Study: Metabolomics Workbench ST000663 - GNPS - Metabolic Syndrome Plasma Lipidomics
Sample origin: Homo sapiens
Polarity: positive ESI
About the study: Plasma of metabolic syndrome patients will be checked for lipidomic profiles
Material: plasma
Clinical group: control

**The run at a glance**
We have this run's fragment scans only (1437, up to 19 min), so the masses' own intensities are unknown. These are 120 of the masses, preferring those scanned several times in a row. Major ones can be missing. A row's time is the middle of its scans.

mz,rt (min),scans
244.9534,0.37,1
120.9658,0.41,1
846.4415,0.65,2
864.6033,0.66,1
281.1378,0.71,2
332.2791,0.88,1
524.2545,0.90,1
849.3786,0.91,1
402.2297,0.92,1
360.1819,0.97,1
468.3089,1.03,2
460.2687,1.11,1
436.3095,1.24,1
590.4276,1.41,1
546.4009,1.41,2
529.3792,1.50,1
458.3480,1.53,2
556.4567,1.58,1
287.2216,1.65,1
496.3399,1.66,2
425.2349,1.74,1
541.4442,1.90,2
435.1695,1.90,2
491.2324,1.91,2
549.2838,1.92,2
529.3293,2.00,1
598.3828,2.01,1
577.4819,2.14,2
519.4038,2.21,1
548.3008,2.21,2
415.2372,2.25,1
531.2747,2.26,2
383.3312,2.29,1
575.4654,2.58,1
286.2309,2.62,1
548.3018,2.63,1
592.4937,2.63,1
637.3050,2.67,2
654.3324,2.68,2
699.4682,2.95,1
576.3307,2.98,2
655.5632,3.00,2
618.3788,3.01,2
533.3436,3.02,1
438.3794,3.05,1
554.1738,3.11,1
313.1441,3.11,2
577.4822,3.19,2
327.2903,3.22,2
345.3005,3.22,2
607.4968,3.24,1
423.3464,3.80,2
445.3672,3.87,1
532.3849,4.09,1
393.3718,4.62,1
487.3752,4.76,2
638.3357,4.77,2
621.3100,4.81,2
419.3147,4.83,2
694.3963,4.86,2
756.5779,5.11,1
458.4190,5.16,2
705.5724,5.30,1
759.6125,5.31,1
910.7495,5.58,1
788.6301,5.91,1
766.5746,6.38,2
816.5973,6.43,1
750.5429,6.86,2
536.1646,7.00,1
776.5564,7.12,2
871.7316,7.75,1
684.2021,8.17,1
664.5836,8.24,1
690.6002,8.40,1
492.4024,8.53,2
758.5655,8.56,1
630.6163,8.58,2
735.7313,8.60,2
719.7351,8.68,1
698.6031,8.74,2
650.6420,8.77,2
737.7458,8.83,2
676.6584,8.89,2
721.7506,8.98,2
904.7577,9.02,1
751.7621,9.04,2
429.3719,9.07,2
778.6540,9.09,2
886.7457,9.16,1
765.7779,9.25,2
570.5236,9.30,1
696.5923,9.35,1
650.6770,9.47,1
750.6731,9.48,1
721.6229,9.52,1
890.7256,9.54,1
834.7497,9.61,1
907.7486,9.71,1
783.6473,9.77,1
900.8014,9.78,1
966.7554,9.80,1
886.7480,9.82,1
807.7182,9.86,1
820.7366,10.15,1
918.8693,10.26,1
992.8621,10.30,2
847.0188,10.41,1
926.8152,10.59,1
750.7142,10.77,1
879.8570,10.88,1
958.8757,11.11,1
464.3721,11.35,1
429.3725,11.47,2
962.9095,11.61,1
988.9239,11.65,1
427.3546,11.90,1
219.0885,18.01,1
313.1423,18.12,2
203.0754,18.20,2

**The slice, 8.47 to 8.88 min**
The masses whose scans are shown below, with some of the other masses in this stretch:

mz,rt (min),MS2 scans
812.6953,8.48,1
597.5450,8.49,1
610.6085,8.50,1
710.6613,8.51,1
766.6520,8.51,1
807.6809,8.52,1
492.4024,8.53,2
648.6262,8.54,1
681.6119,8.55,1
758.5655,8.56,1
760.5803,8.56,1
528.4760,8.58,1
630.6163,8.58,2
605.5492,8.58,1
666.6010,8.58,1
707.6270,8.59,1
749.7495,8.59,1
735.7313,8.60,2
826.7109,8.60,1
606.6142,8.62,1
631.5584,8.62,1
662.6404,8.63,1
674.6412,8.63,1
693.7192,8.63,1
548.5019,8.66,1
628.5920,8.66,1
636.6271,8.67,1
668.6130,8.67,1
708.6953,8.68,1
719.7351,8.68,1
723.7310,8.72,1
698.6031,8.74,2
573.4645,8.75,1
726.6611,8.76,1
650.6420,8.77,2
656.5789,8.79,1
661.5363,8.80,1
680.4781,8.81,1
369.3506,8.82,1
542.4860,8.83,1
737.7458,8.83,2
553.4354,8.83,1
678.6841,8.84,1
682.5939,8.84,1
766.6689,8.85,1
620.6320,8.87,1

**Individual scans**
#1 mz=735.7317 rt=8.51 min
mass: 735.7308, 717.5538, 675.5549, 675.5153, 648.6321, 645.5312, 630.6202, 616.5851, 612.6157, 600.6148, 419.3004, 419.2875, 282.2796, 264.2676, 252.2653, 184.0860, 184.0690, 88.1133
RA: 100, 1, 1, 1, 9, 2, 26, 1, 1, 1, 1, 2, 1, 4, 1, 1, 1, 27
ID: Small ions: 88.1133 C5H14N+. Formula candidates: C47H95N2O3+ 0.27.

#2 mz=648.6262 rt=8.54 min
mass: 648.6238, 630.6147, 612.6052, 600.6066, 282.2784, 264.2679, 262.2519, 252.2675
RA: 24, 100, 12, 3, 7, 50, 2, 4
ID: [M+H]+ of Cer 18:1;O2/24:1, C42H81NO3 (rule-based lipid annotation).
Assigned peaks:
648.6238 precursor
630.6147 C42H80NO2+ loss of H2O
612.6052 C42H78NO+ loss of 2 H2O
282.2784 C18H36NO+
264.2679 C18H34N+

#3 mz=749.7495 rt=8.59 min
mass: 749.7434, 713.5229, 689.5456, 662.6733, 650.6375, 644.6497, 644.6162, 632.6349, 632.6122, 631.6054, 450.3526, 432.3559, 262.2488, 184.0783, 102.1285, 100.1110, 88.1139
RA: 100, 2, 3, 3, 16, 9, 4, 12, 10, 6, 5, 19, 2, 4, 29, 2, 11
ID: Small ions: 102.1285 C6H16N+, 100.1110 C6H14N+.

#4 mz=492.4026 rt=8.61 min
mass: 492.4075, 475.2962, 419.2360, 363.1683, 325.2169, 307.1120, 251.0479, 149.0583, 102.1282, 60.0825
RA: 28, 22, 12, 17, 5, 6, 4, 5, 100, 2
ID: Small ions: 102.1282 C6H16N+. Formula candidates: C30H54NO4+ 0.22.

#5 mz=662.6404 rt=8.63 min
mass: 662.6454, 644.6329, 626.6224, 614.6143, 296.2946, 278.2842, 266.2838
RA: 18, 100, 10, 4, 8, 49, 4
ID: A weak lead: Cer 43:2;O2, C43H83NO3, [M+H]+.
Assigned peaks:
662.6454 precursor
644.6329 C43H82NO2+ loss of H2O
626.6224 C43H80NO+ loss of 2 H2O
296.2946 C19H38NO+
278.2842 C19H36N+
266.2838 C18H36N+

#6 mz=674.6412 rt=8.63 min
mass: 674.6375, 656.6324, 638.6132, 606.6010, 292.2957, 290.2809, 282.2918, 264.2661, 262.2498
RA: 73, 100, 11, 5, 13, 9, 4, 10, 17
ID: Mass differences fit H2O to 656.6324. Formula candidates: C44H84NO3+ 0.76. The first would be C44H83NO3 as [M+H]+. Assuming C44H84NO3+: peaks explained: 656.6324 C44H82NO2+, 606.6010 C43H76N+.

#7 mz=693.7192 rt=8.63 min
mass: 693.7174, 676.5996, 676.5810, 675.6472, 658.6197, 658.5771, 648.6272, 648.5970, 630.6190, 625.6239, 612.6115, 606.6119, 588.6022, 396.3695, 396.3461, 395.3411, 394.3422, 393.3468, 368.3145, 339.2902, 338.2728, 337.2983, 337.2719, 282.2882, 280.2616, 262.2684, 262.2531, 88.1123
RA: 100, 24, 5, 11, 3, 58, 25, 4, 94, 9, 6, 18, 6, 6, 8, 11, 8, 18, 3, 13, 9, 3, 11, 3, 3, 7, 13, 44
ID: Reads as inorganic or metal-containing ion. A better scan would help confirm this.

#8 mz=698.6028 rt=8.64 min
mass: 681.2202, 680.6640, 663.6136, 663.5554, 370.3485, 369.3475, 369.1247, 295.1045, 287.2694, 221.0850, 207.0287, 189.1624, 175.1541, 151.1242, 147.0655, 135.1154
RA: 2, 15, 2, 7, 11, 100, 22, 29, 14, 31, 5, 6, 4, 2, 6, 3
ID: Tentative composition C45H80NO4+. A better scan would help confirm this.

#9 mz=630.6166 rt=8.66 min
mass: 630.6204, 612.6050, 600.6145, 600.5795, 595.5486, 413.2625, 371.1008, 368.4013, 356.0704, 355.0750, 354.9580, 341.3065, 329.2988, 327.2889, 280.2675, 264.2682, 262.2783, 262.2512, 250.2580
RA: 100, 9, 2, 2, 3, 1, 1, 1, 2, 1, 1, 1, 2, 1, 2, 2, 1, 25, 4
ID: Appears at about the same time as scan 2, and together they fit one molecule, C42H81NO3, as [M+H]+ there and [M+H-H2O]+ here. That would make the ion C42H80NO2+.
Assigned peaks:
630.6204 precursor
612.6050 C42H78NO+ loss of H2O
264.2682 C18H34N+
262.2512 C18H32N+

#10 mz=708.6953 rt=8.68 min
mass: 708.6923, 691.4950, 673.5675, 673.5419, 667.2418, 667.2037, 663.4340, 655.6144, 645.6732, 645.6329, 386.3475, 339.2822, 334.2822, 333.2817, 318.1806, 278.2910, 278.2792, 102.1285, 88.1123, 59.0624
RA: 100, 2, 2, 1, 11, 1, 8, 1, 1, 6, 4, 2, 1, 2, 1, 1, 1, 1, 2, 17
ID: Small ions: 102.1285 C6H16N+, 88.1123 C5H14N+.

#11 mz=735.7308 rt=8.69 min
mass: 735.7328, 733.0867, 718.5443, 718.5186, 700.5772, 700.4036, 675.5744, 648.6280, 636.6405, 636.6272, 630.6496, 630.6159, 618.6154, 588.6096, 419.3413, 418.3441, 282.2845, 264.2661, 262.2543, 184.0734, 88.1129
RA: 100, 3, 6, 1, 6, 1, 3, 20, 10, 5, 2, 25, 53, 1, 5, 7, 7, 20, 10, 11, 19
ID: Small ions: 88.1129 C5H14N+. Formula candidates: C47H95N2O3+ 0.21.

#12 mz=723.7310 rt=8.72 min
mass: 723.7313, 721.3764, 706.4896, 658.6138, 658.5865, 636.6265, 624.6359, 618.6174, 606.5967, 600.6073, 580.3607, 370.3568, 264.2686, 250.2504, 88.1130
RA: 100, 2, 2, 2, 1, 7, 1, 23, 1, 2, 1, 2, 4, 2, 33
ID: Small ions: 88.1130 C5H14N+. Formula candidates: C46H95N2O3+ 0.21.

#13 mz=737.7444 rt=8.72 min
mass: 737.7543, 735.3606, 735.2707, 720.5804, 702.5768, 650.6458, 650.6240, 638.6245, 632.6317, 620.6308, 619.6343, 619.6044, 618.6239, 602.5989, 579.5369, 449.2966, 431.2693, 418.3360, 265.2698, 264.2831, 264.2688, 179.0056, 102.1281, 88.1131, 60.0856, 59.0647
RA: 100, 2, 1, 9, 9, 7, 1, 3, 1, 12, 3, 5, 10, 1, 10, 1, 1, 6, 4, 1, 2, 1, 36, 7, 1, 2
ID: Small ions: 102.1281 C6H16N+, 88.1131 C5H14N+. Formula candidates: C47H97N2O3+ 0.13.

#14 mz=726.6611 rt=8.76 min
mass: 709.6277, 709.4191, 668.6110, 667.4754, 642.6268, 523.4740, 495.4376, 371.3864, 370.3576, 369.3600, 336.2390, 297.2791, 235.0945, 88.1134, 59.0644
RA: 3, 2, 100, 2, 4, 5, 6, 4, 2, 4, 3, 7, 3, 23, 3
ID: Tentative composition C44H88NO6+. A better scan would help confirm this.

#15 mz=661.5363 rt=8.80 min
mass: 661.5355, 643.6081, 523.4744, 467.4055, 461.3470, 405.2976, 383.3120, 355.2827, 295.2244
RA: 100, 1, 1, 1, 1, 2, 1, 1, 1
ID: Tentative composition C39H74NaO6+.
Assigned peaks:
661.5355 precursor
523.4744 C33H63O4+
467.4055 C27H56NaO4+
405.2976 C23H42NaO4+
383.3120 C21H44NaO4+
295.2244 C16H32NaO3+

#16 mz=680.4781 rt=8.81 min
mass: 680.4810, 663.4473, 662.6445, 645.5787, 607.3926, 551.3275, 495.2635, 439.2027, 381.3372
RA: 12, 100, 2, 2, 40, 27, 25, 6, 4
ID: The ion is C42H67NO4P+.

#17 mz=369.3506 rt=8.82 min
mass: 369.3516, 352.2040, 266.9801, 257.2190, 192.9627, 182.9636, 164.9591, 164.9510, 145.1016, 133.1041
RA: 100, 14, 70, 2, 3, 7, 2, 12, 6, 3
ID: The ion is C27H45+. A better scan would help confirm this.

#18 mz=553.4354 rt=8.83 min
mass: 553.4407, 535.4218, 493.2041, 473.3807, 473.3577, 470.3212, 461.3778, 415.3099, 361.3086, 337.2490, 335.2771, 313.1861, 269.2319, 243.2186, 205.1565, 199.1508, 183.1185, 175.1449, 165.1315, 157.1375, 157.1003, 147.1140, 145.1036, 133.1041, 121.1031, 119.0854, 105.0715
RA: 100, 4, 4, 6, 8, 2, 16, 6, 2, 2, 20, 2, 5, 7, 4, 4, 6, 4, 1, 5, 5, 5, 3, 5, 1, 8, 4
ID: Tentative composition C40H57O+. A better scan would help confirm this.

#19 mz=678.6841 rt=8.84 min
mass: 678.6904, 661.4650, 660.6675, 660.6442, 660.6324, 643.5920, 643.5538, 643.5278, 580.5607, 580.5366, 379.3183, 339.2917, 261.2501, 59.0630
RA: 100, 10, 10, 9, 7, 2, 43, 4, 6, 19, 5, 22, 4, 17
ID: Reads as inorganic or metal-containing ion.

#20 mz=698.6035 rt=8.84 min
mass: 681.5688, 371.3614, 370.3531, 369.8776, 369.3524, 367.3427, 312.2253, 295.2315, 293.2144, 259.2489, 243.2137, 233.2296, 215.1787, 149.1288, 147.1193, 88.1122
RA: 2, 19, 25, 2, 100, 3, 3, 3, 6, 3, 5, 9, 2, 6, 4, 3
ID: Likely formula C45H76O4 ([M+NH4]+, ion C45H80NO4+). A better scan would help confirm this.
Assigned peaks:
369.3524 C27H45+

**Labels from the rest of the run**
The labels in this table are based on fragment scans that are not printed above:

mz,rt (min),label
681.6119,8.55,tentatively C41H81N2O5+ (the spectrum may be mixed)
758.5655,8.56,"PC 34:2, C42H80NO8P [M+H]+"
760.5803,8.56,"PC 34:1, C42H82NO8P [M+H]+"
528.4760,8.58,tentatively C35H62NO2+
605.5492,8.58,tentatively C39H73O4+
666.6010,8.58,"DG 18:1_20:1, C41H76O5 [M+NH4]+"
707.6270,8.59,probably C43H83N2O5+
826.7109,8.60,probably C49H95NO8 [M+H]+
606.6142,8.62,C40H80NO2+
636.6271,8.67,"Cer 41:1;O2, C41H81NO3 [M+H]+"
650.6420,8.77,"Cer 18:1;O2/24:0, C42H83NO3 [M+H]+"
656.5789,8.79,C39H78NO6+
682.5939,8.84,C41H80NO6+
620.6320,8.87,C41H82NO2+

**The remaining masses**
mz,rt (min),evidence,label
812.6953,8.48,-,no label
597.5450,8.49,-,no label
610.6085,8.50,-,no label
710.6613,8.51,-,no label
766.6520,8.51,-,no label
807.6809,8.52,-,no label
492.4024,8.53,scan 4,no label
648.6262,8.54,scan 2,"Cer 18:1;O2/24:1, C42H81NO3 [M+H]+"
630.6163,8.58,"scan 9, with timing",probably [M+H-H2O]+ of the molecule that gives 648.6262 (Cer 18:1;O2/24:1)
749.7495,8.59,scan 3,no label
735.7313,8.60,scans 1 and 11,no label
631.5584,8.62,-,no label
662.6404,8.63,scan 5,"tentatively Cer 43:2;O2, C43H83NO3 [M+H]+"
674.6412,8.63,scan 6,no label
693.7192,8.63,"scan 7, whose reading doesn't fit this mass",no label
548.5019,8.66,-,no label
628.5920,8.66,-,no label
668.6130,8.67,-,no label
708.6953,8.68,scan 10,no label
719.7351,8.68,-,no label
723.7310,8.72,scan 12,no label
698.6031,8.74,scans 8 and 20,probably C45H76O4 [M+NH4]+
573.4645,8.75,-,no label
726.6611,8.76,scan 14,tentatively C44H88NO6+
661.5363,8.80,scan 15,tentatively C39H74NaO6+
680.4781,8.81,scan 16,probably C42H67NO4P+
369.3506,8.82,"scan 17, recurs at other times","probably C27H45+ (perhaps background, or a peak's tail)"
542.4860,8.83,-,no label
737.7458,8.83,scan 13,no label
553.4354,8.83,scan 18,tentatively C40H57O+
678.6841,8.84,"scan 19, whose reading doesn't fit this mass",no label
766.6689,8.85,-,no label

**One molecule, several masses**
- At 8.54 min, 2 masses probably come from one molecule, Cer 18:1;O2/24:1 (C42H81NO3): 648.6262 [M+H]+ and 630.6163 [M+H-H2O]+.